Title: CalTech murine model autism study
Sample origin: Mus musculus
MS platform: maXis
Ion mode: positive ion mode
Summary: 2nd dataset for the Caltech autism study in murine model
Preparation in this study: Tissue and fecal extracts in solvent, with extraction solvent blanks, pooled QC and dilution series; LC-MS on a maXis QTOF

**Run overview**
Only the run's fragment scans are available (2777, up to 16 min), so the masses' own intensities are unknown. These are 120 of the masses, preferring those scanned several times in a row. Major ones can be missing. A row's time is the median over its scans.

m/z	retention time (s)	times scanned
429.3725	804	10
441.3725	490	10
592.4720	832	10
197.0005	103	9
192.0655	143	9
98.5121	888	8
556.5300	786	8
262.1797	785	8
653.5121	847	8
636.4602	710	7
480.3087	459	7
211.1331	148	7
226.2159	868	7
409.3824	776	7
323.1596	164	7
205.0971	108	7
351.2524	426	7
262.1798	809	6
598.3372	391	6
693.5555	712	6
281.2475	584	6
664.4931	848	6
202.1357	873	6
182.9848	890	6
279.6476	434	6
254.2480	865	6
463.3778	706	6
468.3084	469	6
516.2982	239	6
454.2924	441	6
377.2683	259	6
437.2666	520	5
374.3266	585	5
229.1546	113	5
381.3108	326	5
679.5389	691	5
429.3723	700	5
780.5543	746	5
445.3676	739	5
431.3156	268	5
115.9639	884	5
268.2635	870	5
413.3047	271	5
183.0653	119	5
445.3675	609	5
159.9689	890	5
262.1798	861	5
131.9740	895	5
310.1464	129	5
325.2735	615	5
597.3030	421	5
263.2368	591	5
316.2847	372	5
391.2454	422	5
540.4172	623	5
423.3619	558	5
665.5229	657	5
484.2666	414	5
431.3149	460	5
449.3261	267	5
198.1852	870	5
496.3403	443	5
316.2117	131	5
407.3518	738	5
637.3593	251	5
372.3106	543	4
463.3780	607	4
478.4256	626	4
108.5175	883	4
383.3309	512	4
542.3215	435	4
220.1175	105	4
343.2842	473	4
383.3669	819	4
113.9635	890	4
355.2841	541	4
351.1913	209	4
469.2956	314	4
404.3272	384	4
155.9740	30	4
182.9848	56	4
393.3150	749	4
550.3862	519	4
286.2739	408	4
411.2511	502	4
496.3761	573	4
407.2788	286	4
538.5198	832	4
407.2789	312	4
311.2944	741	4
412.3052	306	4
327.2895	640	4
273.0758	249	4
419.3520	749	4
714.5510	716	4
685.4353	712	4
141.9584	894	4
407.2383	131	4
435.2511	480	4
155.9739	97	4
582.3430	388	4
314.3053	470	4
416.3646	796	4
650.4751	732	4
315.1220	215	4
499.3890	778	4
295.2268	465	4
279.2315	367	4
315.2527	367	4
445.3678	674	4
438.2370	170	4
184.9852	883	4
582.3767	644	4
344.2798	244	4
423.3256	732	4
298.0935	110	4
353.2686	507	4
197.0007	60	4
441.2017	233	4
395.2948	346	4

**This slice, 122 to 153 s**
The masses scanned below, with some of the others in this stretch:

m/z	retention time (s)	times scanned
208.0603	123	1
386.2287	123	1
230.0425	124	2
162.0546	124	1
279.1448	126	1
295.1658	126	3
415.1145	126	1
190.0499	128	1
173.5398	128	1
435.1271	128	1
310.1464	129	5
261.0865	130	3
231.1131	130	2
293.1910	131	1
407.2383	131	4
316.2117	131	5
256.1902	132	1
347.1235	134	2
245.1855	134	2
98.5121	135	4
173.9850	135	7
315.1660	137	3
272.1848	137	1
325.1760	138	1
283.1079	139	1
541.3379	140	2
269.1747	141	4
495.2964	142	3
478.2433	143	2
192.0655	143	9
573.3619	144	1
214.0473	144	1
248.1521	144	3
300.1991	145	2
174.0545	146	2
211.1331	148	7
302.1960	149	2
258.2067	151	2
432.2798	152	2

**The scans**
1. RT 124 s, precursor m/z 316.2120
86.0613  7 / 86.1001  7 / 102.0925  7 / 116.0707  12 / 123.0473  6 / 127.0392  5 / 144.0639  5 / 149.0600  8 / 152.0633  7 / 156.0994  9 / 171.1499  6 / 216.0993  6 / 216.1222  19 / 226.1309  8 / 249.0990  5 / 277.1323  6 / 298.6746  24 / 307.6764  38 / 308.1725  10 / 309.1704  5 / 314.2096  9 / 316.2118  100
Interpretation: Tentative composition C16H30NO5+. This scan alone may not settle the call.

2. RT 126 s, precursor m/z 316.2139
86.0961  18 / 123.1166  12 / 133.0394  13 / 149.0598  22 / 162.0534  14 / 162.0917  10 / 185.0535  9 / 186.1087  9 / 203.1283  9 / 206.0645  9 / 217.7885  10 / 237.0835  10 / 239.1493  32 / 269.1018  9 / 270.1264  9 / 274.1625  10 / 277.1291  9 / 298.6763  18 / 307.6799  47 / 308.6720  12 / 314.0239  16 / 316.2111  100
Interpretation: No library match. No formula scored well. Low-mass fragments fit 123.1166 C9H15+, 86.0961 C5H12N+. Possible markers: 86.0961 (leucine or isoleucine immonium).

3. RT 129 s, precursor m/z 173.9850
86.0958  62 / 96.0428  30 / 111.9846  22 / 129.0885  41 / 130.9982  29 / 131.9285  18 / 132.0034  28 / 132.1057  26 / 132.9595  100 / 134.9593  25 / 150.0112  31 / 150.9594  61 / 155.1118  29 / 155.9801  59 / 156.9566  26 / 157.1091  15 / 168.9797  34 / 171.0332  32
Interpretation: Reads as inorganic or metal-containing ion. This scan alone may not settle the call. (p = 0.75)

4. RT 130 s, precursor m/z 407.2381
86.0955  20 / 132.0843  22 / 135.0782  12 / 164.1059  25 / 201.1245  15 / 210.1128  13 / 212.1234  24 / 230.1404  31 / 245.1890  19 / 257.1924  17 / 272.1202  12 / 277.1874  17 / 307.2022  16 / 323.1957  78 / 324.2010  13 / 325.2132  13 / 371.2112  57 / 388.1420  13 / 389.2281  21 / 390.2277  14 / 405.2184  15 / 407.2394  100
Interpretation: Tentative composition C18H35N2O8+.

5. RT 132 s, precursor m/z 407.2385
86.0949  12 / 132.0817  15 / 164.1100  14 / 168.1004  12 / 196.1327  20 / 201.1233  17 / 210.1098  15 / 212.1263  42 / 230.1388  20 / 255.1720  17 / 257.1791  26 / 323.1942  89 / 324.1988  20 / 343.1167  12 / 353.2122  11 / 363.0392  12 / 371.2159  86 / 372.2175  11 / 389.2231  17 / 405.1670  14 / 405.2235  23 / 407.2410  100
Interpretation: Ion C18H35N2O8+, likely [M+H]+ of C18H34N2O8; structure open.

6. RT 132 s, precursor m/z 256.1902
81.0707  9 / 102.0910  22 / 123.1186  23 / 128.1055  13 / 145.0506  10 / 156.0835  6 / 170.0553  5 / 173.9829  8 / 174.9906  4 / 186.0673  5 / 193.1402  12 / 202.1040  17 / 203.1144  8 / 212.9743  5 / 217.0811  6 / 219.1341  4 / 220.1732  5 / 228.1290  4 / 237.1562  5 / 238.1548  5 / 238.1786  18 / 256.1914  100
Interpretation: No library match. No formula scored well. Neutral losses: H2O to 238.1786. Low-mass fragments fit 102.0910 C5H12NO+.

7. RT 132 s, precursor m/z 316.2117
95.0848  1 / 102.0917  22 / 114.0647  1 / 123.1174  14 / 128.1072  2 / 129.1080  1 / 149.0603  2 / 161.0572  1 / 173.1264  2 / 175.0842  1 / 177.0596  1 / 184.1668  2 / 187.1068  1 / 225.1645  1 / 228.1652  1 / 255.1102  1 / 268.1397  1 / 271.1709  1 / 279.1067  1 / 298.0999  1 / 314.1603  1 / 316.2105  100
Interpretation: Tentative composition C16H30NO5+. (p = 0.59).
Chance of each structure for C16H29NO5 [M+H]+:
COC(=O)CCC(=O)OCCN1C(C)(C)CC(O)CC1(C)C (14%)
none of these (86%)
Annotated peaks:
316.2105: C16H30NO5+ (precursor)
149.0603: C9H9O2+
128.1072: C7H14NO+
123.1174: C9H15+
102.0917: C5H12NO+
95.0848: C7H11+

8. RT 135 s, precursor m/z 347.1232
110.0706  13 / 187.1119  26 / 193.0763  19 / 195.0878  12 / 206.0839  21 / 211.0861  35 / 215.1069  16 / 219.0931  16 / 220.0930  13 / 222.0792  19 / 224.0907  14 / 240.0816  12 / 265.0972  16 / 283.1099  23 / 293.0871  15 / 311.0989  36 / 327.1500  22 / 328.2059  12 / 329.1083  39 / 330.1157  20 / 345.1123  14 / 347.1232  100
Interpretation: Ion C17H19N2O6+, likely [M+H]+ of C17H18N2O6; structure open.

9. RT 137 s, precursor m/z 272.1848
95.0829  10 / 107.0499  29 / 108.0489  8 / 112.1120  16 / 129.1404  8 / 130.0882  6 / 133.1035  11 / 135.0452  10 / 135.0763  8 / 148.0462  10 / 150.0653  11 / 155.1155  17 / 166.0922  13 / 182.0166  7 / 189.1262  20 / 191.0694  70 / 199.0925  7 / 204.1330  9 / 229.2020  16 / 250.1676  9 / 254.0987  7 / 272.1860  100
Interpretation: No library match. No formula scored well. Low-mass fragments fit 112.1120 C7H14N+.

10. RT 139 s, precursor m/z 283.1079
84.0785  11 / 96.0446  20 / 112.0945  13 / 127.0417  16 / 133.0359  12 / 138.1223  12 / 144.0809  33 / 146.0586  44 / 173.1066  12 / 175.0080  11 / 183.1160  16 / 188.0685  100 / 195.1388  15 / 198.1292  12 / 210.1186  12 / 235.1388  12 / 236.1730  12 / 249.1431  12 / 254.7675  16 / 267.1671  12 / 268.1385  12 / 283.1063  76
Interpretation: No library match. No formula scored well. Low-mass fragments fit 173.1066 C11H13N2+, 144.0809 C10H10N+, 96.0446 C5H6NO+.

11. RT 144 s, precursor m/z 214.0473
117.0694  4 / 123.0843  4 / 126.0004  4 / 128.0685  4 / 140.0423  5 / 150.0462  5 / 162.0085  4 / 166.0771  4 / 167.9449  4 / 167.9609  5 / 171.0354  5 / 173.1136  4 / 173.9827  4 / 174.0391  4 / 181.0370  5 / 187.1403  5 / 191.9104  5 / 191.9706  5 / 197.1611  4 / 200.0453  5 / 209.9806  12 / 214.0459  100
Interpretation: The ion is C10H9NNaO3+. This ion alone may not settle the call.

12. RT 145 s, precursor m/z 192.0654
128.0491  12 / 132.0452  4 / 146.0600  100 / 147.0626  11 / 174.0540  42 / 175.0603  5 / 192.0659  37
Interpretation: Ion C10H10NO3+, likely [M+H]+ of C10H9NO3; structure open. This scan alone may not settle the call. (p = 0.82).
Annotated peaks:
192.0659: C10H10NO3+ (precursor)
174.0540: C10H8NO2+ (loss of H2O)
146.0600: C9H8NO+ (loss of CH2O2)
132.0452: C8H6NO+ (loss of C2H4O2)
128.0491: C9H6N+ (loss of CH2O2 + H2O)

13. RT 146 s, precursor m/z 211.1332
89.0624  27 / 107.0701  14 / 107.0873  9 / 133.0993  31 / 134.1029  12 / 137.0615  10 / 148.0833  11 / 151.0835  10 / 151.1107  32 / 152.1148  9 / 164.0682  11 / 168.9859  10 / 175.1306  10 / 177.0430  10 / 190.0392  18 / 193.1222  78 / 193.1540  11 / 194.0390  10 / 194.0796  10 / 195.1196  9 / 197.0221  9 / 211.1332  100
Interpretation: The ion is C12H19O3+.

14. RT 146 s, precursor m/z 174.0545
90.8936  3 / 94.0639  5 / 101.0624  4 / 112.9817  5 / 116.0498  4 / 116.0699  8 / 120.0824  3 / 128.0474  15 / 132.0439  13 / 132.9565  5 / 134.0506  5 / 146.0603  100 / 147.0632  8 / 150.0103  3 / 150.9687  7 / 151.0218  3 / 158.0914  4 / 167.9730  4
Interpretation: Ion C10H8NO2+, likely [M+H]+ of C10H7NO2; structure open. This scan alone may not settle the call. (p = 0.92).
Annotated peaks:
146.0603: C9H8NO+ (loss of CO)
132.0439: C8H6NO+ (loss of C2H2O)
116.0498: C8H6N+ (loss of C2H2O2)

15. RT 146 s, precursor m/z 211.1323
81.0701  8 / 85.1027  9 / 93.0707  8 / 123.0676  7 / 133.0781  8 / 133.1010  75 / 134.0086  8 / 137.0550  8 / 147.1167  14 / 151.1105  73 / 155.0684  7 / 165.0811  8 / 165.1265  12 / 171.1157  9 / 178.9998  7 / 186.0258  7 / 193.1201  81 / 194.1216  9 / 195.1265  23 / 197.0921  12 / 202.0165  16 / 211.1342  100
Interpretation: The ion is C12H19O3+.

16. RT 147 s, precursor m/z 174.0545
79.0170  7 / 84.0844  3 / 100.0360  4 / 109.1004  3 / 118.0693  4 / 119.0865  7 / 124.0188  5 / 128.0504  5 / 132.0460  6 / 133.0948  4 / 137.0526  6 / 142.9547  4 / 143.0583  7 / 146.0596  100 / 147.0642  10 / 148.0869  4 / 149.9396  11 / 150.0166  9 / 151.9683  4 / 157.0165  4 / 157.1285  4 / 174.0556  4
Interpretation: Ion C10H8NO2+, likely [M+H]+ of C10H7NO2; structure open. (p = 0.99).
Annotated peaks:
174.0556: C10H8NO2+ (precursor)
146.0596: C9H8NO+ (loss of CO)
128.0504: C9H6N+ (loss of CH2O2)
79.0170: C5H3O+ (loss of C5H5NO)

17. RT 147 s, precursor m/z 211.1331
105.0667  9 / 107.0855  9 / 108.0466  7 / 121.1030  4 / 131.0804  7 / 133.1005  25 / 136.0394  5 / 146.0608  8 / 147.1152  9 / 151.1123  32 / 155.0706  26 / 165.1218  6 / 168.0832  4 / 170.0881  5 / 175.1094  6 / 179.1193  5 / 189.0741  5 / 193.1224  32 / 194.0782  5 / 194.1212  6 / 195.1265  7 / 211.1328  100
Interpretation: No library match. No formula scored well. Neutral losses: H2O to 193.1224, C4H8 to 155.0706, C2H4O2 to 151.1123. Low-mass fragments fit 155.0706 C8H11O3+, 151.1123 C10H15O+, 107.0855 C8H11+.

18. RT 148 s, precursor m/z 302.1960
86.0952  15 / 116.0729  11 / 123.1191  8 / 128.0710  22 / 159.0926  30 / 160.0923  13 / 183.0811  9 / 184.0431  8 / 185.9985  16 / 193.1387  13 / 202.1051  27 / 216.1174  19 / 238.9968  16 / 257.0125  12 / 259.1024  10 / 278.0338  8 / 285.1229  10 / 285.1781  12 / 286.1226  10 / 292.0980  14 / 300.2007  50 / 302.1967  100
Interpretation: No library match. No formula scored well. Low-mass fragments fit 128.0710 C6H10NO2+.

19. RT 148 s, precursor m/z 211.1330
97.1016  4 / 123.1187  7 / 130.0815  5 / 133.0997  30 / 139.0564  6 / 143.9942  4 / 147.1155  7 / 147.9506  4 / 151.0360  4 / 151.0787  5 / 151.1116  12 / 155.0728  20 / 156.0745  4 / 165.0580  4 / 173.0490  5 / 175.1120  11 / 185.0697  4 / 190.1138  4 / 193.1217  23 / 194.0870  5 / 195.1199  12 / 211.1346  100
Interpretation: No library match. No formula scored well. Neutral losses: H2O to 193.1217, 2 H2O to 175.1120, C2H4O2 to 151.1116. Low-mass fragments fit 151.1116 C10H15O+, 97.1016 C7H13+.

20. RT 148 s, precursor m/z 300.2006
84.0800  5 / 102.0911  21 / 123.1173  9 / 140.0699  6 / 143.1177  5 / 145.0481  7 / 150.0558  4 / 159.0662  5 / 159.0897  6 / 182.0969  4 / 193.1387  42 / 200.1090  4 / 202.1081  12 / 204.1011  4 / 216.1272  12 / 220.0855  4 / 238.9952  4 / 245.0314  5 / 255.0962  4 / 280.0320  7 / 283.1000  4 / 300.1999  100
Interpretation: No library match. No formula scored well. Low-mass fragments fit 143.1177 C7H15N2O+, 123.1173 C9H15+, 102.0911 C5H12NO+.

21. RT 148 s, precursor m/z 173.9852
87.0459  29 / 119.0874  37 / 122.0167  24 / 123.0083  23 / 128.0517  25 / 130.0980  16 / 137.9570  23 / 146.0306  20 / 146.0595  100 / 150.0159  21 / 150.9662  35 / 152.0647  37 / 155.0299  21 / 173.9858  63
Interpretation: Reads as inorganic or metal-containing ion. This scan alone may not settle the call. (p = 0.57)

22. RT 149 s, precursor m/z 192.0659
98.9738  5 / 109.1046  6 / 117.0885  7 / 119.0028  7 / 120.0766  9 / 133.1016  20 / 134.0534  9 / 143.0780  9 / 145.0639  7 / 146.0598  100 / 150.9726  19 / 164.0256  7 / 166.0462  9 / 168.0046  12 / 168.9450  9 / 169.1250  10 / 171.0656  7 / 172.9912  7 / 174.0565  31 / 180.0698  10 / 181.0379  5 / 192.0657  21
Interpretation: The ion is C10H10NO3+. This scan alone may not settle the call.

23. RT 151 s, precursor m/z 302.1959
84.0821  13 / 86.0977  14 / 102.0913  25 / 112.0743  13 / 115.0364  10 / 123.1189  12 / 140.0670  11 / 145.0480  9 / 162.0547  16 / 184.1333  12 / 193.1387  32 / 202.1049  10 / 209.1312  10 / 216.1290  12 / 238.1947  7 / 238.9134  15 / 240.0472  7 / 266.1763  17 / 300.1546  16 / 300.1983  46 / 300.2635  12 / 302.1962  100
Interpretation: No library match. No formula scored well. Low-mass fragments fit 102.0913 C5H12NO+.

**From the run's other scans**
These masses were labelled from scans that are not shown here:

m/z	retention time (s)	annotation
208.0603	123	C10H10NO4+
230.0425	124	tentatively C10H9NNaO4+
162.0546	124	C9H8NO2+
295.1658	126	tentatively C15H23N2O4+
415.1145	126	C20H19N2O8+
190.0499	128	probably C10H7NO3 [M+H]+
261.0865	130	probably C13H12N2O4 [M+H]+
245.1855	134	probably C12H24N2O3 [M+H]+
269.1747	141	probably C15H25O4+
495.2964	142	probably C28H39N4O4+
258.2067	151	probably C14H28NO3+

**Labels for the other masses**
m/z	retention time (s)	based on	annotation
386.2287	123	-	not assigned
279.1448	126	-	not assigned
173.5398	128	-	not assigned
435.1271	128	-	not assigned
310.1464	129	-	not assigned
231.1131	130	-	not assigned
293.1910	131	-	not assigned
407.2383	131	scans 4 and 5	probably C18H34N2O8 [M+H]+
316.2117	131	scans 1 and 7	tentatively C16H30NO5+
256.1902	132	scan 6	not assigned
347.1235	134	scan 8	probably C17H18N2O6 [M+H]+
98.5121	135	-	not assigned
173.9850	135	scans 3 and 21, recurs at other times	probably an inorganic or metal-containing ion (perhaps background, or a peak's tail)
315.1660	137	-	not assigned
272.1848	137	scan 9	not assigned
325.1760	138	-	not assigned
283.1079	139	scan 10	not assigned
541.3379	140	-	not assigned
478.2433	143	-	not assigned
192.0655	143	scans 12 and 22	probably C10H9NO3 [M+H]+
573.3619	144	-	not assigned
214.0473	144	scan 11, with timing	probably [M+Na]+ of the molecule that gives 192.0655 (C10H9NO3)
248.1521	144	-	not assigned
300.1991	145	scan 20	not assigned
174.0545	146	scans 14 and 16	probably C10H7NO2 [M+H]+
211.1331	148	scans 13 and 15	probably C12H19O3+
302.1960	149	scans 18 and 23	not assigned
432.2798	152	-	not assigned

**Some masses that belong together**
- At 143 s, 2 masses probably come from one molecule, C10H9NO3: 192.0655 [M+H]+ and 214.0473 [M+Na]+.